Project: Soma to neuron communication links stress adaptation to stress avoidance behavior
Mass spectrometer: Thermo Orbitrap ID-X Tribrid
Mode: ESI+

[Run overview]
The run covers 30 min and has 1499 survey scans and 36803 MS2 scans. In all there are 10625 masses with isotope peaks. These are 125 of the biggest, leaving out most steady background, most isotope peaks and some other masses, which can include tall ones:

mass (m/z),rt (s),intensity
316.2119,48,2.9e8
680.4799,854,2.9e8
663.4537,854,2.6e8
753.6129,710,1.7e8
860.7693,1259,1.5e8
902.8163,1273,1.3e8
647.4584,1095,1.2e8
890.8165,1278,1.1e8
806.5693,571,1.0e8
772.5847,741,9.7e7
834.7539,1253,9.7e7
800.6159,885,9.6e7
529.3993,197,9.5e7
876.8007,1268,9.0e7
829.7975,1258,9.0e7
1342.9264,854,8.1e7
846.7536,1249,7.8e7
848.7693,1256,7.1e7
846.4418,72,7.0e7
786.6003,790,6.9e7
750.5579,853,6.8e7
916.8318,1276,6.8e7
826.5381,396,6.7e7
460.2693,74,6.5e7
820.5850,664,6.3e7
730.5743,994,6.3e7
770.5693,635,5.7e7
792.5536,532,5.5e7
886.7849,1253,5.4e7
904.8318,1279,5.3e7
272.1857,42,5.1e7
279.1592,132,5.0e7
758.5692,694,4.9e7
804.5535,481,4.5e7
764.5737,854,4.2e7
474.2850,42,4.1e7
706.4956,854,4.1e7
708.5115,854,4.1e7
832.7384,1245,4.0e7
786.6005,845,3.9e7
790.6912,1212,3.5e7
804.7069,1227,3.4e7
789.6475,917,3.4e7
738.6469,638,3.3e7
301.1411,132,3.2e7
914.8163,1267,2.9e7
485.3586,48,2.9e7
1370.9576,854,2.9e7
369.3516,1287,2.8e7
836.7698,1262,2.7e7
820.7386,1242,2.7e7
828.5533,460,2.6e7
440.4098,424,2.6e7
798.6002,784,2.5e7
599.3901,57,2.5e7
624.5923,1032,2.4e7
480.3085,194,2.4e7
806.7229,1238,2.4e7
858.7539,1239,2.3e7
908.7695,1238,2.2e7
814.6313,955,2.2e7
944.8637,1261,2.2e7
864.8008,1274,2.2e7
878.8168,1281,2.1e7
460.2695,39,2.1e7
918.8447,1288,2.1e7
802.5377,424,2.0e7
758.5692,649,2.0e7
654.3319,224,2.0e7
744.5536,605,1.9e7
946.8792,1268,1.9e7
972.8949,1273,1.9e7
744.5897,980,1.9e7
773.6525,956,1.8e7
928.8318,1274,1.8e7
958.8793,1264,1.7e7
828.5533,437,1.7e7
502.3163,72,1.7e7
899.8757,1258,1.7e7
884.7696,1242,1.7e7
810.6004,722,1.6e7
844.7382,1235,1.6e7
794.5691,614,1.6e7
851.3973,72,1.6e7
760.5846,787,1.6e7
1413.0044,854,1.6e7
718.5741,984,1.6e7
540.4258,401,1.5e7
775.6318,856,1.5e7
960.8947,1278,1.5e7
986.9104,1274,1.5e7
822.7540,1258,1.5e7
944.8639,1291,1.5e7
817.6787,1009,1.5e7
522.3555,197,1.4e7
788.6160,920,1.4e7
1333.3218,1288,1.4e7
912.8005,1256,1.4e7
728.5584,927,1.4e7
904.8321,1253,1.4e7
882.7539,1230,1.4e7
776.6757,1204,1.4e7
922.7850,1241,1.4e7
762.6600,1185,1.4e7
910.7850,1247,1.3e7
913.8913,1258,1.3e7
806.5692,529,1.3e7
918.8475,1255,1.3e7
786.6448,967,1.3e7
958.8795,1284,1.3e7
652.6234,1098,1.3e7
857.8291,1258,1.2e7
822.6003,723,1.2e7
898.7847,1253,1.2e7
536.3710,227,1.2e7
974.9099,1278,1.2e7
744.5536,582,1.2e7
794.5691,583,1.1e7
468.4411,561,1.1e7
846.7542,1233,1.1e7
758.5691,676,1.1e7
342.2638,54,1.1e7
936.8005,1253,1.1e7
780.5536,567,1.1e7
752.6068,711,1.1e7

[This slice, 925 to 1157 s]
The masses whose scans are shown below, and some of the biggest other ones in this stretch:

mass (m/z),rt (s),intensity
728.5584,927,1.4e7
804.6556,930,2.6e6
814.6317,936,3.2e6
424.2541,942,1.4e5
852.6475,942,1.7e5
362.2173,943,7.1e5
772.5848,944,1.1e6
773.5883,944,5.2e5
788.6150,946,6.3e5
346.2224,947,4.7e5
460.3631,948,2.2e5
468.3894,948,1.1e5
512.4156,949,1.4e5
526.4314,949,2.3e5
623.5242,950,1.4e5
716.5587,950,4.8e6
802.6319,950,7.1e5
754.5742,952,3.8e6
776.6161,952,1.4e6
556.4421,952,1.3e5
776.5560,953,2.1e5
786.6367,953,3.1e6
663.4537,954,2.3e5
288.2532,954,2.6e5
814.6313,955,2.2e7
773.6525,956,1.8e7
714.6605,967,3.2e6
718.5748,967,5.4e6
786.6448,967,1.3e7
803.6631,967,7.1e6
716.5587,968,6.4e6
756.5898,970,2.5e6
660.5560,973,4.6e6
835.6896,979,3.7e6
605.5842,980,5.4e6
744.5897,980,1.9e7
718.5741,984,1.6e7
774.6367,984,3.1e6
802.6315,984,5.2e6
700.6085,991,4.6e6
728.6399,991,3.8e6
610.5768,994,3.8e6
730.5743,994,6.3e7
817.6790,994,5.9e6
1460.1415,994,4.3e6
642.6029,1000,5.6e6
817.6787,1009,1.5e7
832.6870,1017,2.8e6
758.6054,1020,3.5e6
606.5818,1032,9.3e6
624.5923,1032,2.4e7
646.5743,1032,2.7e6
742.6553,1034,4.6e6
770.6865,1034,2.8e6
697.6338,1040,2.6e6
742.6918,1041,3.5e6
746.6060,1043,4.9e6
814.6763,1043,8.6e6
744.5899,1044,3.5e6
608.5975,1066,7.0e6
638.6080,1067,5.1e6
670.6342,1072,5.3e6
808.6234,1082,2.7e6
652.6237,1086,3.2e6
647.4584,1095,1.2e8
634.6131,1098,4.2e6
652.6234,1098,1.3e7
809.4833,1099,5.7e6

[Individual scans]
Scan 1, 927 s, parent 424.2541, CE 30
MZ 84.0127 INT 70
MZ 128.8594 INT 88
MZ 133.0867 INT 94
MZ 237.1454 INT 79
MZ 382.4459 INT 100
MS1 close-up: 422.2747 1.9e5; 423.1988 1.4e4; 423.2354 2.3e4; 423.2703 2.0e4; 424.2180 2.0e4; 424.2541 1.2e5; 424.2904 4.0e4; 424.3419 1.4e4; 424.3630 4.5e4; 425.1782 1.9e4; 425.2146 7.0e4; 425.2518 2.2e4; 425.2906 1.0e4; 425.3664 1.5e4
Ion formula probably C19H38NO9+. This ion alone may not settle the call. Some main peaks are unassigned, so the spectrum may be mixed.

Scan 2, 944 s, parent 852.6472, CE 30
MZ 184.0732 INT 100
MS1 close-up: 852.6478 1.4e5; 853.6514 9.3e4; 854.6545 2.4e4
Composition C49H91NO8P+; not identified further. Likely class: Glycerophospholipids.
Fragment ions:
- m/z 184.0732 C5H15NO4P+

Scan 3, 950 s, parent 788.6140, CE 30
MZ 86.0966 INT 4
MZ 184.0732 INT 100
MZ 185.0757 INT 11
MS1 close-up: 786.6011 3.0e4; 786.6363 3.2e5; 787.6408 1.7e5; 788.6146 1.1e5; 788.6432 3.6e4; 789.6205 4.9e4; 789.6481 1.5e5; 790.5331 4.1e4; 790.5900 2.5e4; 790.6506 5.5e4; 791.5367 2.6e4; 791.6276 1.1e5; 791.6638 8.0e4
[M+H]+ of PC 36:1, C44H86NO8P (rule-based lipid annotation). Only the total of carbons and double bonds is known.
Fragment ions:
- m/z 184.0732 C5H15NO4P+
- m/z 86.0966 C5H12N+

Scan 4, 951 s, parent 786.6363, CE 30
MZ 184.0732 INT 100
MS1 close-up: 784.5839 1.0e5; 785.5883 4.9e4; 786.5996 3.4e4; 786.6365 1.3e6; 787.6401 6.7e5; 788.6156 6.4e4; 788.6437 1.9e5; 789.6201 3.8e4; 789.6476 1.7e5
C45H89NO7P+; most likely C45H88NO7P as [M+H]+. No structure assigned. Likely class: Glycerophospholipids.
Fragment ions:
- m/z 184.0732 C5H15NO4P+

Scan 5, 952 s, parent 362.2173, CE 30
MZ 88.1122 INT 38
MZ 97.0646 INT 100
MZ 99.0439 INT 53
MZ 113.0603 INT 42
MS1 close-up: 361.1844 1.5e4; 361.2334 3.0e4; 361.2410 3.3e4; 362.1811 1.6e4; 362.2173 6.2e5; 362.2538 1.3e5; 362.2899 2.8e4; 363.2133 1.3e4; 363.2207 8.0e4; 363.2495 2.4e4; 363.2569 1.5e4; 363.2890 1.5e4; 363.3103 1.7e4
Composition C17H32NO7+; not identified further.
Fragment ions:
- m/z 113.0603 C6H9O2+
- m/z 99.0439 C5H7O2+
- m/z 97.0646 C6H9O+

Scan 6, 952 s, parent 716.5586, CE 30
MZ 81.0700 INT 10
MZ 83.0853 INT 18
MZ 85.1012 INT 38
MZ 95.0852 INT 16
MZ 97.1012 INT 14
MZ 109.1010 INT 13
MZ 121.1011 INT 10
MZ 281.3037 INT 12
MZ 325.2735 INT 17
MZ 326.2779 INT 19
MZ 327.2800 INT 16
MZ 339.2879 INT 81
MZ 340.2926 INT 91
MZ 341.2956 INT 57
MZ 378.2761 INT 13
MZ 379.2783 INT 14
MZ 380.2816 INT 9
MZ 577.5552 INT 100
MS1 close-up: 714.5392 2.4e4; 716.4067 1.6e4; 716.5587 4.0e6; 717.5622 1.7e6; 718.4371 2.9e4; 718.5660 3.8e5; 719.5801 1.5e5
Composition C40H79NO7P+; not identified further. Likely class: Glycerophospholipids.
Fragment ions:
- m/z 577.5552 C38H73O3+
- m/z 378.2761 C19H41NO4P+
- m/z 339.2879 C21H39O3+
- m/z 325.2735 C20H37O3+
- m/z 121.1011 C9H13+
- m/z 109.1010 C8H13+
- m/z 97.1012 C7H13+
- m/z 95.0852 C7H11+
- m/z 85.1012 C6H13+
- m/z 83.0853 C6H11+
- m/z 81.0700 C6H9+

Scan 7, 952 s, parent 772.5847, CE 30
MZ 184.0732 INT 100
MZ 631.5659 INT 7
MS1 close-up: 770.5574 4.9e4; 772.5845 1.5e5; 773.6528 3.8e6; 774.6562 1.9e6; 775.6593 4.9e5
Composition C43H83NO8P+; not identified further. Likely class: Glycerophospholipids.
Fragment ions:
- m/z 631.5659 C41H75O4+
- m/z 184.0732 C5H15NO4P+

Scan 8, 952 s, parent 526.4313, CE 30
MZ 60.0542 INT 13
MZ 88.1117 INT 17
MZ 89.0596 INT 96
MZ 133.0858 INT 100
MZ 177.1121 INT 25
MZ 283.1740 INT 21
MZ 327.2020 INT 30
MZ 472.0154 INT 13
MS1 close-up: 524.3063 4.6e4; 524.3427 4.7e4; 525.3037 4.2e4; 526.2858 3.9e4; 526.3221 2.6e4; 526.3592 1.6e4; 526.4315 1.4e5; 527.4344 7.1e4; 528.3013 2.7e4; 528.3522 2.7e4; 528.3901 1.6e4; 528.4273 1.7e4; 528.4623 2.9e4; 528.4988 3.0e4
C27H60NO8+; most likely C27H56O8 as [M+NH4]+. No structure assigned. Likely class: Organooxygen compounds.
Chance of each structure for C27H56O8 [M+NH4]+:
- CCCCCCCCCCCCCOCCOCCOCCOCCOCCOCCOCCO: 0.19
- CCCCCCCCCCCC(C)OCCOCCOCCOCCOCCOCCOCCO (in silico): 0.10
- something else: 0.71
Fragment ions:
- m/z 283.1740 C12H27O7+

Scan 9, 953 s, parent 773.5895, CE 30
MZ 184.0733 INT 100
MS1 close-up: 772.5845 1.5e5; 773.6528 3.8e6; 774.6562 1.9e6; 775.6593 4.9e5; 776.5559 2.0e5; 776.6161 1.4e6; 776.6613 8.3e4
Ion formula probably C43H83NO8P+. The spectrum may be mixed.

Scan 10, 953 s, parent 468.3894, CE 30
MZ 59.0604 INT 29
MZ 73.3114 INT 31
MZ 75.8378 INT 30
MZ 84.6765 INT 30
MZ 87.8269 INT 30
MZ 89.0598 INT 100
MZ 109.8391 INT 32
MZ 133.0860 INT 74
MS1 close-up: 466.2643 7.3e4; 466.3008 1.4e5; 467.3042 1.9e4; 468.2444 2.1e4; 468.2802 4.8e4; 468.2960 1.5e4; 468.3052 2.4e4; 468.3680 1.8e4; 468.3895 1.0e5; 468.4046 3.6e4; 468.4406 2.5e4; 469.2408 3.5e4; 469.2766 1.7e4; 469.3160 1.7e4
Ion formula probably C24H54NO7+. Some main peaks are unassigned, so the spectrum may be mixed. The spectrum may be mixed.

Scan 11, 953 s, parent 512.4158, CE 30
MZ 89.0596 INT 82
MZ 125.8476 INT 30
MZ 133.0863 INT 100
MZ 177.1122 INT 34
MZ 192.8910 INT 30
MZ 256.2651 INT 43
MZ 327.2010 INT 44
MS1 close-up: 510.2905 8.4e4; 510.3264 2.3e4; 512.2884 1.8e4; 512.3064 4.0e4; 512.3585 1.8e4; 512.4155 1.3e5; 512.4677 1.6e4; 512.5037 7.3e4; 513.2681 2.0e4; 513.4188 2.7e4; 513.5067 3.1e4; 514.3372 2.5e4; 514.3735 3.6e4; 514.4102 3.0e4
C26H58NO8+; most likely C26H54O8 as [M+NH4]+. No structure assigned. Likely class: Organooxygen compounds.
Fragment ions:
- m/z 327.2010 C14H31O8+
- m/z 177.1122 C8H17O4+
- m/z 133.0863 C6H13O3+
- m/z 89.0596 C4H9O2+

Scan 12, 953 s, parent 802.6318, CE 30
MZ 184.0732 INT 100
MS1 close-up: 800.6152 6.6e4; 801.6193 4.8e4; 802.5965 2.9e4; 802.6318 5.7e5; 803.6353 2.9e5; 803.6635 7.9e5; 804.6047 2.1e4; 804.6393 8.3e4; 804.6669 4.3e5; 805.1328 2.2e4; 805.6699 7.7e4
[M+H]+ of PC 37:1, C45H88NO8P.
Fragment ions:
- m/z 184.0732 C5H15NO4P+

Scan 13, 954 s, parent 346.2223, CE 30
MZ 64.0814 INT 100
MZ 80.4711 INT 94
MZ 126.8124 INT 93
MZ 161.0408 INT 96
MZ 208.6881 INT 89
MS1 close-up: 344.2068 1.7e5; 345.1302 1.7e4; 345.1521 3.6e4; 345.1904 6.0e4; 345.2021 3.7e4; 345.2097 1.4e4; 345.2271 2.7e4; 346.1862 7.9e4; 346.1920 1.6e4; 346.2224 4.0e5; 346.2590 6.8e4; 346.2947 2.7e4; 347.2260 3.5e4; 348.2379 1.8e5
Ion formula probably C17H32NO6+. This scan alone may not settle the call. Some main peaks are unassigned, so the spectrum may be mixed.

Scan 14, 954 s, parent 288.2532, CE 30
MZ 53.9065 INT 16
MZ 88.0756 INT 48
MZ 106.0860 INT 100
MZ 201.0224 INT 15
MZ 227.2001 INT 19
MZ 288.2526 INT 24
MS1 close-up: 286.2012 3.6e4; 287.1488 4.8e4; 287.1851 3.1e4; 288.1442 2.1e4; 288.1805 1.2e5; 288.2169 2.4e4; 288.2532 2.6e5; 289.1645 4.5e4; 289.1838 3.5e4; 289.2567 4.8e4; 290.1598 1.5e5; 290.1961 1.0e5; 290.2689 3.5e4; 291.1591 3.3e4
Lauryl diethanolamide, CCCCCCCCCCCC(=O)N(CCO)CCO or a close isomer (C16H33NO3, [M+H]+). Likely class: Fatty Acyls.
Chance of each structure for C16H33NO3 [M+H]+:
- Lauryl diethanolamide, CCCCCCCCCCCC(=O)N(CCO)CCO: 0.16
- something else: 0.84
Fragment ions:
- m/z 288.2526 C16H34NO3+ (precursor)
- m/z 227.2001 C14H27O2+ (loss of C2H7NO)
- m/z 106.0860 C4H12NO2+
- m/z 88.0756 C4H10NO+

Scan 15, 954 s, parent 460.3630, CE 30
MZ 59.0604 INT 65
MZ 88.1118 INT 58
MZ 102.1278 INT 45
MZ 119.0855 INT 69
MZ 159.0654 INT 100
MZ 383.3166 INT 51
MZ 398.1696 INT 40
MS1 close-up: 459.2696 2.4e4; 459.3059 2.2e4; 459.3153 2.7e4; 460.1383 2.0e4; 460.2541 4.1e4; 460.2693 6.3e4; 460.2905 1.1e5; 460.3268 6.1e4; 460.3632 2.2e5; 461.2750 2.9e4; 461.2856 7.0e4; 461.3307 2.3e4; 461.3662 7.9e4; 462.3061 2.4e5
Composition C25H50NO6+; not identified further.
Fragment ions:
- m/z 159.0654 C7H11O4+
- m/z 119.0855 C9H11+

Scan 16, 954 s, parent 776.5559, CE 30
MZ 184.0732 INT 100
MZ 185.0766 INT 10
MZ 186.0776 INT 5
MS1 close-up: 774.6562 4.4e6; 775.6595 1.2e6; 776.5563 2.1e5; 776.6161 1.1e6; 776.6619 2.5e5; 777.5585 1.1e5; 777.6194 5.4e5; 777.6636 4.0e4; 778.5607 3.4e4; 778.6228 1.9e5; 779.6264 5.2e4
Composition C43H80NNaO7P+; not identified further. Likely class: Glycerophospholipids. This ion alone may not settle the call.

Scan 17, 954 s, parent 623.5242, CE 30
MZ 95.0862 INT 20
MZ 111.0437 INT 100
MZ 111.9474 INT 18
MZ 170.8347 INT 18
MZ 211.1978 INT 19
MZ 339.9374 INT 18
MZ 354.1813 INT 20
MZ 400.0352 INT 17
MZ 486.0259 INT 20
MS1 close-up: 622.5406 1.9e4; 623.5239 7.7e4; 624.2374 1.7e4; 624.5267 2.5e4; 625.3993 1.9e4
Ion formula probably C38H71O6+. This scan alone may not settle the call. Some main peaks are unassigned, so the spectrum may be mixed.

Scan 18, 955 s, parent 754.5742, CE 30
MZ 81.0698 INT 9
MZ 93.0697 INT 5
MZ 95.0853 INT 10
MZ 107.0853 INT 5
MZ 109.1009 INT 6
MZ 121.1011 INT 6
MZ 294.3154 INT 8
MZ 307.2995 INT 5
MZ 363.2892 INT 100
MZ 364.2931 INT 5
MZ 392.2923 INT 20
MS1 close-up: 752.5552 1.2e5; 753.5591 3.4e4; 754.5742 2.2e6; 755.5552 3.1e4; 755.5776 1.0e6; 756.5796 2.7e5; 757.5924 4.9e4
Composition C43H81NO7P+; not identified further. Likely class: Glycerophospholipids.
Fragment ions:
- m/z 392.2923 C20H43NO4P+
- m/z 363.2892 C23H39O3+
- m/z 307.2995 C21H39O+
- m/z 294.3154 C20H40N+
- m/z 121.1011 C9H13+
- m/z 109.1009 C8H13+
- m/z 107.0853 C8H11+
- m/z 95.0853 C7H11+
- m/z 93.0697 C7H9+
- m/z 81.0698 C6H9+

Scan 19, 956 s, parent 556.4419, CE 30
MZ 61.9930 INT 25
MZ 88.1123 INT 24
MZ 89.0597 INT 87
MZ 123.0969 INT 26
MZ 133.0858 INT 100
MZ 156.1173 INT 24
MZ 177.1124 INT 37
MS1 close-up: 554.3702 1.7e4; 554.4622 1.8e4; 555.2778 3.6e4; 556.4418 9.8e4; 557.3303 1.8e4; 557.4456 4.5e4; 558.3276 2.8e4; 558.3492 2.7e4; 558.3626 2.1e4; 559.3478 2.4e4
Composition C28H62NO9+; not identified further. Likely class: Organooxygen compounds.
Fragment ions:
- m/z 177.1124 C8H17O4+
- m/z 133.0858 C6H13O3+
- m/z 89.0597 C4H9O2+

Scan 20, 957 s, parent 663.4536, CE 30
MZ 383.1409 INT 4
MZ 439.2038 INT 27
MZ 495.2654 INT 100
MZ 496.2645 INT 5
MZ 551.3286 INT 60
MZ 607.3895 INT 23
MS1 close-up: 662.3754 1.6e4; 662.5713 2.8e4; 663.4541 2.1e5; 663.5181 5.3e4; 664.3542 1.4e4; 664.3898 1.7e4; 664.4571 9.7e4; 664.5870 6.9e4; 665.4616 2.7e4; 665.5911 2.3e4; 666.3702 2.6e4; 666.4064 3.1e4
Neutral formula C42H63O4P ([M+H]+); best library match Tris(2,4-di-tert-butylphenyl)phosphate, SMILES CC(C)(C)c1ccc(OP(=O)(Oc2ccc(C(C)(C)C)cc2C(C)(C)C)Oc2ccc(C(C)(C)C)cc2C(C)(C)C)c(C(C)(C)C)c1. (Organic acids and derivatives > Organic phosphoric acids and derivatives).
Fragment ions:
- m/z 607.3895 C38H56O4P+ (loss of C4H8)
- m/z 551.3286 C34H48O4P+
- m/z 495.2654 C30H40O4P+
- m/z 439.2038 C26H32O4P+
- m/z 383.1409 C22H24O4P+

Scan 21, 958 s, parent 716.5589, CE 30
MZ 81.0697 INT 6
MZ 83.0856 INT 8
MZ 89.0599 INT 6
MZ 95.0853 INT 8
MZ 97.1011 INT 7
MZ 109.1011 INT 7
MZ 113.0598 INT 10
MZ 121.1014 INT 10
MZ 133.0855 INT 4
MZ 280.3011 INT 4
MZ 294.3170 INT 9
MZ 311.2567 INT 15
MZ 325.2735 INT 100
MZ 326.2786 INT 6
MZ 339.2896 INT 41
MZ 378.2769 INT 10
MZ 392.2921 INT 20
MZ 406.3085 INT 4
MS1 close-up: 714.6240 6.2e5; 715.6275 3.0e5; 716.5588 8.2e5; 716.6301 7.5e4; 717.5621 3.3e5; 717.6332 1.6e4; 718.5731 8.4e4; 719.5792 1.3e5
Composition C40H79NO7P+; not identified further. Likely class: Glycerophospholipids.
Fragment ions:
- m/z 406.3085 C21H45NO4P+
- m/z 392.2921 C20H43NO4P+
- m/z 378.2769 C19H41NO4P+
- m/z 339.2896 C21H39O3+
- m/z 325.2735 C20H37O3+
- m/z 311.2567 C19H35O3+
- m/z 121.1014 C9H13+
- m/z 113.0598 C6H9O2+
- m/z 109.1011 C8H13+
- m/z 97.1011 C7H13+
- m/z 95.0853 C7H11+
- m/z 83.0856 C6H11+
- m/z 81.0697 C6H9+

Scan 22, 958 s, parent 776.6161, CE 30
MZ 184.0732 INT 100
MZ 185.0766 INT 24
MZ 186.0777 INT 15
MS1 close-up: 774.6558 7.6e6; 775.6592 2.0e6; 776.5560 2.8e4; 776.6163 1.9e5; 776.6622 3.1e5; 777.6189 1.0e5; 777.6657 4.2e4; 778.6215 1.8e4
C43H87NO8P+; most likely C43H86NO8P as [M+H]+. No structure assigned. Likely class: Glycerophospholipids.
Fragment ions:
- m/z 184.0732 C5H15NO4P+

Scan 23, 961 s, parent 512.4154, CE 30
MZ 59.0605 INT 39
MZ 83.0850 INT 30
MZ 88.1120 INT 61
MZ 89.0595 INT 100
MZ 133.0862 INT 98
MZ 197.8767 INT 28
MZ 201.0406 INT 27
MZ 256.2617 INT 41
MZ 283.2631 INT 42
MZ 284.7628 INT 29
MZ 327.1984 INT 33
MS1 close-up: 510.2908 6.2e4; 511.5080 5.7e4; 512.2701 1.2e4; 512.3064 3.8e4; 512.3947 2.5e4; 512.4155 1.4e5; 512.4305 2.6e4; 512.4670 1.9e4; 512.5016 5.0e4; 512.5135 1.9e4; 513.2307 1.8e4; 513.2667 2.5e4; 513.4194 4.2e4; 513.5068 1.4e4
Ion formula probably C26H58NO8+. The spectrum may be mixed.
Fragment ions:
- m/z 133.0862 C6H13O3+
- m/z 89.0595 C4H9O2+
- m/z 83.0850 C6H11+

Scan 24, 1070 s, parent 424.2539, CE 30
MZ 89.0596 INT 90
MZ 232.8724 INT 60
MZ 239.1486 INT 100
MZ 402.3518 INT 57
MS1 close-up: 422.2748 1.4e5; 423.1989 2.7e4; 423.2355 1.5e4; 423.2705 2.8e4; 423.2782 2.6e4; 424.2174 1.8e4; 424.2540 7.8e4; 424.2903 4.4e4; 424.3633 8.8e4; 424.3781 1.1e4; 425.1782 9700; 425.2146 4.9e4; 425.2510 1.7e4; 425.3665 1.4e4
Ion formula probably C19H38NO9+. This ion alone may not settle the call. The spectrum may be mixed.
Fragment ions:
- m/z 239.1486 C10H23O6+
- m/z 89.0596 C4H9O2+

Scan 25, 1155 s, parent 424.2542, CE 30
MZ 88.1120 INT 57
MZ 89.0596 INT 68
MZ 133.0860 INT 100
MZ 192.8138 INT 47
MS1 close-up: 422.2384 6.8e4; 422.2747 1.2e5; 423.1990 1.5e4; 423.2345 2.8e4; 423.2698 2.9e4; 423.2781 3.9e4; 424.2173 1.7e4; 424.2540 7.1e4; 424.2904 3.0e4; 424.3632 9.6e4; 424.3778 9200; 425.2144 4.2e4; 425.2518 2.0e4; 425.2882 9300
Ion formula probably C19H38NO9+. This ion alone may not settle the call. The spectrum may be mixed.
Fragment ions:
- m/z 133.0860 C6H13O3+
- m/z 89.0596 C4H9O2+
- m/z 88.1120 C5H14N+

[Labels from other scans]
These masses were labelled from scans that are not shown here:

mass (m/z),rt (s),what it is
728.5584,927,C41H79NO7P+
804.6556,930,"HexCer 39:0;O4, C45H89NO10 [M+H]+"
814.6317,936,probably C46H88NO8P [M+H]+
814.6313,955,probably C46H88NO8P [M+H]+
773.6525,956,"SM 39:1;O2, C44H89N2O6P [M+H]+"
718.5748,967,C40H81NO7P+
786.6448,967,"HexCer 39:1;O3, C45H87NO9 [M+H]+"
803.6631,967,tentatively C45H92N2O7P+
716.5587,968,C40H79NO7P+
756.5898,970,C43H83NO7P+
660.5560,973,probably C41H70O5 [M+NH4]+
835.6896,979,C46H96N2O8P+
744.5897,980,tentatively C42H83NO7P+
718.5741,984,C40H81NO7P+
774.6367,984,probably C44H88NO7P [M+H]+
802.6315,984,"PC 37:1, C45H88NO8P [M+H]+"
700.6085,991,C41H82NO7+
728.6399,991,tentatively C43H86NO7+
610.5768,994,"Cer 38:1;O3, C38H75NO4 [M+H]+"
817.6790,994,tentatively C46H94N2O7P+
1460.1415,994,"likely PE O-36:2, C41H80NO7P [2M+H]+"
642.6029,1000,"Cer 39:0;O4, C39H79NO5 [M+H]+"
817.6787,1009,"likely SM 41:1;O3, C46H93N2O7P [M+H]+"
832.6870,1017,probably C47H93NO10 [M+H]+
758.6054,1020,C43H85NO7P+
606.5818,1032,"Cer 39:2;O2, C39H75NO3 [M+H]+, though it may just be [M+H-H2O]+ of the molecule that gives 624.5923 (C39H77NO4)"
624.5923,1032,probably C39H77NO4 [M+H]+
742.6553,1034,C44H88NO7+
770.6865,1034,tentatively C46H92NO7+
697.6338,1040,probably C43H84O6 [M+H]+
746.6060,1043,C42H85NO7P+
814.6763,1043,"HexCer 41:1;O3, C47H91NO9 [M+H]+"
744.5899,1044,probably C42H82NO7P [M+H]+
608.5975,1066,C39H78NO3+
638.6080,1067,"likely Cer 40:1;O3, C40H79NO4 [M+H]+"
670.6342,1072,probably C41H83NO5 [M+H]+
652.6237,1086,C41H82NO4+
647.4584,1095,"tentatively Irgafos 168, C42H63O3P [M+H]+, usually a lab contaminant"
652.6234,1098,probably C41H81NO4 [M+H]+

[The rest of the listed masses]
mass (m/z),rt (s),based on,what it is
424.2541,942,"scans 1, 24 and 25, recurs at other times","tentatively C19H38NO9+ (the spectrum may be mixed) (perhaps background, or a peak's tail)"
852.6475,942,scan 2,C49H91NO8P+
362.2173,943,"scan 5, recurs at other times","C17H32NO7+ (perhaps background, or a peak's tail)"
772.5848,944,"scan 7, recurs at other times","C43H83NO8P+ (perhaps background, or a peak's tail)"
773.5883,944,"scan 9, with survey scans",probably an isotope peak of 772.5848
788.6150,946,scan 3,"PC 36:1, C44H86NO8P [M+H]+"
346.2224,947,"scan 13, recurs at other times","tentatively C17H32NO6+ (the spectrum may be mixed) (perhaps background, or a peak's tail)"
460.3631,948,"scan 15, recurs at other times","C25H50NO6+ (perhaps background, or a peak's tail)"
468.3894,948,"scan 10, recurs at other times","tentatively C24H54NO7+ (the spectrum may be mixed) (perhaps background, or a peak's tail)"
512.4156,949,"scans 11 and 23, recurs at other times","probably C26H54O8 [M+NH4]+ (perhaps background, or a peak's tail)"
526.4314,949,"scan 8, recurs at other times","probably C27H56O8 [M+NH4]+ (perhaps background, or a peak's tail)"
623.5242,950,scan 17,tentatively C38H71O6+ (the spectrum may be mixed)
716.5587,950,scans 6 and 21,C40H79NO7P+
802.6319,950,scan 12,"PC 37:1, C45H88NO8P [M+H]+"
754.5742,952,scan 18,C43H81NO7P+
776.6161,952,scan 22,probably C43H86NO8P [M+H]+
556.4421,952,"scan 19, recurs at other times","C28H62NO9+ (perhaps background, or a peak's tail)"
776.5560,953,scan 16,probably C43H80NNaO7P+
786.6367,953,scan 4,probably C45H88NO7P [M+H]+
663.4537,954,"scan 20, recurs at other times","putatively Tris(2,4-di-tert-butylphenyl)phosphate, C42H63O4P [M+H]+, usually a lab contaminant (perhaps background, or a peak's tail)"
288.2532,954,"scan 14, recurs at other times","Lauryl diethanolamide or an isomer, C16H33NO3 [M+H]+, usually a lab contaminant (perhaps background, or a peak's tail)"
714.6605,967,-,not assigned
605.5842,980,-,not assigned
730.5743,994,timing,probably [M+H]+ of the molecule that gives 1460.1415 (likely PE O-36:2)
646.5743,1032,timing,probably [M+Na]+ of the molecule that gives 624.5923 (C39H77NO4)
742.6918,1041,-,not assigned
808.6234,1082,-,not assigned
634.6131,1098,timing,probably [M+H-H2O]+ of the molecule that gives 652.6234 (C41H81NO4)
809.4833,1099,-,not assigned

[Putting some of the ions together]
- At 994 s, 2 masses probably come from one molecule, likely PE O-36:2 (C41H80NO7P): 1460.1415 [2M+H]+ and 730.5743 [M+H]+.
- At 1032 s, 2 masses probably come from one molecule, C39H77NO4: 624.5923 [M+H]+ and 646.5743 [M+Na]+.
- At 1098 s, 2 masses probably come from one molecule, C41H81NO4: 652.6234 [M+H]+ and 634.6131 [M+H-H2O]+.